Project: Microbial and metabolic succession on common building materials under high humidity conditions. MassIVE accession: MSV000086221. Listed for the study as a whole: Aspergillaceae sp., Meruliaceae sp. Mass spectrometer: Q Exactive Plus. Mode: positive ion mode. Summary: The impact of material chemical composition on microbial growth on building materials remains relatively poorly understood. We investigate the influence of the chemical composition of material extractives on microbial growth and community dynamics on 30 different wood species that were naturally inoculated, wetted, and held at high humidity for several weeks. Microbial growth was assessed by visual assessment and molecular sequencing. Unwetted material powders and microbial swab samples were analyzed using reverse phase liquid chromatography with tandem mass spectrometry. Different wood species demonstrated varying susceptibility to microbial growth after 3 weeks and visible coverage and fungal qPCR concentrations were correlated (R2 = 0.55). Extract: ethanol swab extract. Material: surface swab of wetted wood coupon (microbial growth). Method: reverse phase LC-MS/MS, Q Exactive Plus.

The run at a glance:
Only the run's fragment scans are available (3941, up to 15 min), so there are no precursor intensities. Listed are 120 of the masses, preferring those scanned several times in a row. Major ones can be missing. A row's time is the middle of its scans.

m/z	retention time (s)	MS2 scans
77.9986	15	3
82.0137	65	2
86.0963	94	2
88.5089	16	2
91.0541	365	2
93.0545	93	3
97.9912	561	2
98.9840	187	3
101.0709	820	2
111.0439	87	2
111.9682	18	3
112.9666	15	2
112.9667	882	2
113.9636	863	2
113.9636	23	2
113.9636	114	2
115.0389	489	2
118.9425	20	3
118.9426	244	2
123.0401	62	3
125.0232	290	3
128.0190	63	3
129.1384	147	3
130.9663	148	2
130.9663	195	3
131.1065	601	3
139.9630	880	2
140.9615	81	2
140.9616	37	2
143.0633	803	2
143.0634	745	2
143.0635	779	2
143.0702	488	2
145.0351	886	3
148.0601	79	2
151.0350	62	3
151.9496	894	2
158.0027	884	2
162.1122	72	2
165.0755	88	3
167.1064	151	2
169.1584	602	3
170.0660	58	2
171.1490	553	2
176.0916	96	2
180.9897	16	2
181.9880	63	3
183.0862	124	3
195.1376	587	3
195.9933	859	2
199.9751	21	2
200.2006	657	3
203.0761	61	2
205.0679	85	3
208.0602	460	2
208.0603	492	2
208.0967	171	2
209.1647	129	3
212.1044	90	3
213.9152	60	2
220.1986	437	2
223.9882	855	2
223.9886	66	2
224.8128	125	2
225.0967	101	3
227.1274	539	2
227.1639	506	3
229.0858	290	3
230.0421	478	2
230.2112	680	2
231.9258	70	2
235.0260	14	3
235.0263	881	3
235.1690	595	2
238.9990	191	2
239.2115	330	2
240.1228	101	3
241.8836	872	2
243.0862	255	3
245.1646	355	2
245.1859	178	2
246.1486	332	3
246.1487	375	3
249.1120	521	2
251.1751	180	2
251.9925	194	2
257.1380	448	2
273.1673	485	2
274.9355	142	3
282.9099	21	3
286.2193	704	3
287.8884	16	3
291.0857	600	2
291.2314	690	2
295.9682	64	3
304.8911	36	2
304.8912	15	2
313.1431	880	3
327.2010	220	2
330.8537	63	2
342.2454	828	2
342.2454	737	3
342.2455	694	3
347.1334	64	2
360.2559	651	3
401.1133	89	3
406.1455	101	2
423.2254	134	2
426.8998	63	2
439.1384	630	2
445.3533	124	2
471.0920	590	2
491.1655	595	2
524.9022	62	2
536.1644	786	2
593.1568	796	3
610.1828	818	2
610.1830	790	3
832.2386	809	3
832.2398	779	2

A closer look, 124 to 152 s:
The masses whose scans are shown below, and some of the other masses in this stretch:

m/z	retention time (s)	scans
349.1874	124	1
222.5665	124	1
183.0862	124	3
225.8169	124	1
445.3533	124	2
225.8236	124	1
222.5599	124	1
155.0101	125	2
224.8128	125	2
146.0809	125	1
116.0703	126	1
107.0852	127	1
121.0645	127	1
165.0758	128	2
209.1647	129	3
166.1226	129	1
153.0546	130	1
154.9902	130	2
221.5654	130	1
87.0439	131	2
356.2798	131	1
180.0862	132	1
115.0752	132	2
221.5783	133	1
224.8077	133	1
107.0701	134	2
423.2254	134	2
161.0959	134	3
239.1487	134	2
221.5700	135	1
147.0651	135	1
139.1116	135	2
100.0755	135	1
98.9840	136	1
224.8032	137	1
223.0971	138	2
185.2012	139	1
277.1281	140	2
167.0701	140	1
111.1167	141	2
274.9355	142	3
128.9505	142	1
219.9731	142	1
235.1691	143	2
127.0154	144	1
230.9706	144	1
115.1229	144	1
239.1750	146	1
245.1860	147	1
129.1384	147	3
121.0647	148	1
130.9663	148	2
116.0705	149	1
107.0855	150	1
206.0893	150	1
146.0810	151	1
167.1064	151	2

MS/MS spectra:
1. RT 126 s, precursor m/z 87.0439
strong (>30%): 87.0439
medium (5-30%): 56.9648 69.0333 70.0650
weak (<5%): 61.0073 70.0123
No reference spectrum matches. No formula scored well. Precursor loses H2O to 69.0333. Small ions: 69.0333 C4H5O+.

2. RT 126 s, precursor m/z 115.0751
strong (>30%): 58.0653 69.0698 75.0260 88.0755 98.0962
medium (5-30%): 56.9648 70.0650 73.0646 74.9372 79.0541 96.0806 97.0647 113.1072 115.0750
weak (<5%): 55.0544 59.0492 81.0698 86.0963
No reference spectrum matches. No formula scored well. Precursor loses H2O to 97.0647, 2 H2O to 79.0541, CH2O2 to 69.0698. Small ions: 97.0647 C6H9O+, 73.0646 C4H9O+, 70.0650 C4H8N+, 69.0698 C5H9+, 58.0653 C3H8N+.

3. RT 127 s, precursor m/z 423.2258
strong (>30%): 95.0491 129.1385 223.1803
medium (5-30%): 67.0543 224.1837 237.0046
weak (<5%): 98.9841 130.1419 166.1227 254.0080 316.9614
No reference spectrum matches. Formula candidates: C25H31N2O4+, score 0.09. Small ions: 129.1385 C7H17N2+, 95.0491 C6H7O+, 67.0543 C5H7+.

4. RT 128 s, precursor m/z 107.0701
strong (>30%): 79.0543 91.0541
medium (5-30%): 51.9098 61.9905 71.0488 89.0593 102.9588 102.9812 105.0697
The ion is C4H11O3+. Some main peaks are unassigned, so the spectrum may be mixed.

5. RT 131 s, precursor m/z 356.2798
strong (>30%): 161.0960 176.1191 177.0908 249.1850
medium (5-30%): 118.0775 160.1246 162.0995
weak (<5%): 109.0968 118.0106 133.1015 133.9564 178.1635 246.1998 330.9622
Tentatively 1,4-bis(2-tert-butylperoxypropan-2-yl)benzene, CC(C)(C)OOC(C)(C)c1ccc(C(C)(C)OOC(C)(C)C)cc1 (C20H34O4, [M+NH4]+). Estimated probability 0.56.
Possible structures for C20H34O4 [M+NH4]+ (probability): 1,4-bis(2-tert-butylperoxypropan-2-yl)benzene, CC(C)(C)OOC(C)(C)c1ccc(C(C)(C)OOC(C)(C)C)cc1: 0.56; none of these: 0.44

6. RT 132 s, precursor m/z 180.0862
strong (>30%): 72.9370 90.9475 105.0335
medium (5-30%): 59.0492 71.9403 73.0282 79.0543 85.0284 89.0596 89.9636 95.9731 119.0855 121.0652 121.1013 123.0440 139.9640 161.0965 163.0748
Ion formula probably C6H14NO5+. Some main peaks are unassigned, so the spectrum may be mixed.

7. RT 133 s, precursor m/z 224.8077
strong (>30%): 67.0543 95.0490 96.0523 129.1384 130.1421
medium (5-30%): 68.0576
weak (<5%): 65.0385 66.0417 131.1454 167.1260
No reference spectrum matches. No formula scored well.

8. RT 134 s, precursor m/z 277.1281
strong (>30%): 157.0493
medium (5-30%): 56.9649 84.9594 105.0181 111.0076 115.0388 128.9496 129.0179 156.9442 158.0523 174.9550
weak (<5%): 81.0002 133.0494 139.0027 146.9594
[M+H]+ of C12H20O7, probably Triethyl citrate, CCOC(=O)CC(O)(CC(=O)OCC)C(=O)OCC. Estimated probability 0.74.
Possible structures for C12H20O7 [M+H]+ (probability): Triethyl citrate, CCOC(=O)CC(O)(CC(=O)OCC)C(=O)OCC: 0.74; none of these: 0.26

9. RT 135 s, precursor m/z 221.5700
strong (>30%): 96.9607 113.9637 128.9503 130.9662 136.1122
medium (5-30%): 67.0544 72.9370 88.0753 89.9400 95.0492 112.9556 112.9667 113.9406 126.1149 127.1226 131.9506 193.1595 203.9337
Likely inorganic or metal-containing ion. Estimated probability 0.80.

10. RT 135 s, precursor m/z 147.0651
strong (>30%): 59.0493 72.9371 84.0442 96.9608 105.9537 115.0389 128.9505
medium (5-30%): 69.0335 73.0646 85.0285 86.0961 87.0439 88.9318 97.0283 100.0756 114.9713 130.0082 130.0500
Ion C6H11O4+, likely [M+H]+ of C6H10O4; structure open. Some main peaks are unassigned, so the spectrum may be mixed.

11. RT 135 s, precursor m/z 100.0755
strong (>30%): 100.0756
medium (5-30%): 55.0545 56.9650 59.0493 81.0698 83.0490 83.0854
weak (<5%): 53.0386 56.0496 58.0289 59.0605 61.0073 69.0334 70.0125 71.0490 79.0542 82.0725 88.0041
The ion is C5H10NO+. Estimated probability 0.97.

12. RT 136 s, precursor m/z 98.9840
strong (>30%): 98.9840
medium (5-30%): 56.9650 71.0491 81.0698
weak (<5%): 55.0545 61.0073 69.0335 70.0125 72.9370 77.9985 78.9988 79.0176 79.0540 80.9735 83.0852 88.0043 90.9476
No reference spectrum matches. No formula scored well.

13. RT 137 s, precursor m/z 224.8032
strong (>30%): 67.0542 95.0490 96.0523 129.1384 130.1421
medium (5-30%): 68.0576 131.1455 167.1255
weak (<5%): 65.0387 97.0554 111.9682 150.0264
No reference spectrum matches. No formula scored well.

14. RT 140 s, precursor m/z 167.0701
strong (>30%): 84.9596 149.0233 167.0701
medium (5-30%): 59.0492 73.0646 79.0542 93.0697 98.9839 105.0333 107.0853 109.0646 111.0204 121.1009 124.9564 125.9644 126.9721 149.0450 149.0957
Ion C9H11O3+, likely [M+H]+ of C9H10O3; structure open. Some main peaks are unassigned, so the spectrum may be mixed.

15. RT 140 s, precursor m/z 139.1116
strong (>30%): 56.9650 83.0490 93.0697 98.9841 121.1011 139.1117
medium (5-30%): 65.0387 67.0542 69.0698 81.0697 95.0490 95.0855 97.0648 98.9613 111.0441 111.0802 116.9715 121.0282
Ion C9H15O+, likely [M+H]+ of C9H14O; structure open.

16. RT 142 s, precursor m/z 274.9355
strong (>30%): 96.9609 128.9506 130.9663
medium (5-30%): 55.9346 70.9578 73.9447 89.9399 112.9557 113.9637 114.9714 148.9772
Likely inorganic or metal-containing ion. Estimated probability 0.80.

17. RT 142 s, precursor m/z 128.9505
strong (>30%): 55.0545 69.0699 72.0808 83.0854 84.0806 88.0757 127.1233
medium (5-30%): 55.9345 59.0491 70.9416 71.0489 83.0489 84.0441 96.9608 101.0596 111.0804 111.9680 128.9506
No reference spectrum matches. No formula scored well.

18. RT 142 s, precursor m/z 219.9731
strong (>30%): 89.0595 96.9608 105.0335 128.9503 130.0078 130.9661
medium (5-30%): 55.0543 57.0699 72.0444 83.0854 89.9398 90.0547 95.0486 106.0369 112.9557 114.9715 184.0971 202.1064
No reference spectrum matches. No formula scored well.

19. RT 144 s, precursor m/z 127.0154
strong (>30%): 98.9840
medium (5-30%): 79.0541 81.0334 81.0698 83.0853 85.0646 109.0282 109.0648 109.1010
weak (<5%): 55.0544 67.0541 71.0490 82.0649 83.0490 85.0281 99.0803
Ion C2H8O4P+, likely [M+H]+ of C2H7O4P; structure open. Estimated probability 0.94. Likely class: Organic phosphoric acids and derivatives.
Possible structures for C2H7O4P [M+H]+ (probability): Ethyl dihydrogen phosphate, CCOP(=O)(O)O: 0.43; none of these: 0.57

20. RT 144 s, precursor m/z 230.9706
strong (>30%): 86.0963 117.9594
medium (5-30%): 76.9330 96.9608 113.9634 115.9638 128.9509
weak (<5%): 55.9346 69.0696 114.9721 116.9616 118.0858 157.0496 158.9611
Likely inorganic or metal-containing ion. Estimated probability 0.80.

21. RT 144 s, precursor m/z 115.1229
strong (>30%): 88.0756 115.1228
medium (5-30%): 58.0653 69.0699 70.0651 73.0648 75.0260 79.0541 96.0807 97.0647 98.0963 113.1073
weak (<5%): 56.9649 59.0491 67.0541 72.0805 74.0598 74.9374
The ion is C6H15N2+.

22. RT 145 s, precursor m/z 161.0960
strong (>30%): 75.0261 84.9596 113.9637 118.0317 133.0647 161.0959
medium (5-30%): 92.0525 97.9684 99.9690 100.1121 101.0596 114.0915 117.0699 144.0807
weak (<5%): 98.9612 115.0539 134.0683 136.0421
Ion formula probably C11H13O+. May be an in-source fragment.

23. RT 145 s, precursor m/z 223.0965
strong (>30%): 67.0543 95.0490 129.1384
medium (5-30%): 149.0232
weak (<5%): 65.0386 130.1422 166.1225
Ion formula probably C12H15O4+.

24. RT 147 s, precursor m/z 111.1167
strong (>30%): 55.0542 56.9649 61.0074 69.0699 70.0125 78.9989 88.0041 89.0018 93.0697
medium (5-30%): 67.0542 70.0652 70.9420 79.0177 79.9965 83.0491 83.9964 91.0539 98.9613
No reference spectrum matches. No formula scored well. Precursor loses C3H6 to 69.0699, C4H8 to 55.0542. Small ions: 69.0699 C5H9+, 67.0542 C5H7+, 55.0542 C4H7+.

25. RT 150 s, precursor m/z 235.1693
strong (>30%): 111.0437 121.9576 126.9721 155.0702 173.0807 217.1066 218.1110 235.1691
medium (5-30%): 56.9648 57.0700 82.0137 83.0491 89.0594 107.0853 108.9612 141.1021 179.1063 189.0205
Ion formula probably C15H23O2+. This spectrum alone may not be enough to confirm it. Some main peaks are unassigned, so the spectrum may be mixed.

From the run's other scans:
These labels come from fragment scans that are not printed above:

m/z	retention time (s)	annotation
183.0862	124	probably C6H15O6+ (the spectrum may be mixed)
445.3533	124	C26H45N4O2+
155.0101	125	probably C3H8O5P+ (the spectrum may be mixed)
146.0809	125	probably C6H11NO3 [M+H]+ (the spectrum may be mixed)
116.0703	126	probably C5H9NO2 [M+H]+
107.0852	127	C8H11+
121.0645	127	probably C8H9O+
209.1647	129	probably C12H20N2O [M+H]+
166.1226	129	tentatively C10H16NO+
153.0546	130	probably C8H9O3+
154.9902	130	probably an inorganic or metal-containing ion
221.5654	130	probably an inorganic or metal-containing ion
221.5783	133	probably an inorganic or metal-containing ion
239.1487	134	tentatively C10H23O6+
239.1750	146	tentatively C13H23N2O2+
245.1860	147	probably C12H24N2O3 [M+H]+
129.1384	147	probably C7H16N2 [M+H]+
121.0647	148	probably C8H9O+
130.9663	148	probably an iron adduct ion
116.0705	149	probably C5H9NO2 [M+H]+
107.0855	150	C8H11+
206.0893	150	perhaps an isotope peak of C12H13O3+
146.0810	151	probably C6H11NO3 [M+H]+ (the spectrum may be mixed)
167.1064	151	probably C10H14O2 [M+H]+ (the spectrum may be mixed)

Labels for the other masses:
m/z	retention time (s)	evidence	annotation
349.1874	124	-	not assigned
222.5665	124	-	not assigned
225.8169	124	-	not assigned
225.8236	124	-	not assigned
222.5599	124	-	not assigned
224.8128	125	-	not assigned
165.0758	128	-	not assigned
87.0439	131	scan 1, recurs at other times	not assigned (perhaps background, or a peak's tail)
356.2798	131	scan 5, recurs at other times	tentatively 1,4-bis(2-tert-butylperoxypropan-2-yl)benzene, C20H34O4 [M+NH4]+, usually a lab contaminant (perhaps background, or a peak's tail)
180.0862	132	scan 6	tentatively C6H14NO5+ (the spectrum may be mixed)
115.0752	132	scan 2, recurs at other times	not assigned (perhaps background, or a peak's tail)
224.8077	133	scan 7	not assigned
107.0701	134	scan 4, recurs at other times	probably C4H11O3+ (the spectrum may be mixed) (perhaps background, or a peak's tail)
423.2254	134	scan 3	not assigned
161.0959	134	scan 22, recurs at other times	tentatively C11H13O+ (perhaps background, or a peak's tail)
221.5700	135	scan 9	probably an inorganic or metal-containing ion
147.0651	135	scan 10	probably C6H10O4 [M+H]+ (the spectrum may be mixed)
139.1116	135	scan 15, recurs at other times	probably C9H14O [M+H]+ (perhaps background, or a peak's tail)
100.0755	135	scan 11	C5H10NO+
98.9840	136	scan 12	not assigned
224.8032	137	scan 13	not assigned
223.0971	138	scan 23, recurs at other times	tentatively C12H15O4+ (perhaps background, or a peak's tail)
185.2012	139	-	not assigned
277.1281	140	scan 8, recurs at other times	likely Triethyl citrate, C12H20O7 [M+H]+, usually a lab contaminant (perhaps background, or a peak's tail)
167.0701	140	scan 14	probably C9H10O3 [M+H]+ (the spectrum may be mixed)
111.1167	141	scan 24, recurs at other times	not assigned (perhaps background, or a peak's tail)
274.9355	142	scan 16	probably an inorganic or metal-containing ion
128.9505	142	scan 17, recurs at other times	not assigned (perhaps background, or a peak's tail)
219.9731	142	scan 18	not assigned
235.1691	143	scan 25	tentatively C15H23O2+ (the spectrum may be mixed)
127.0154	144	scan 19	probably C2H7O4P [M+H]+
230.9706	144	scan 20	probably an inorganic or metal-containing ion
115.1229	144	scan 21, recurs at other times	probably C6H15N2+ (perhaps background, or a peak's tail)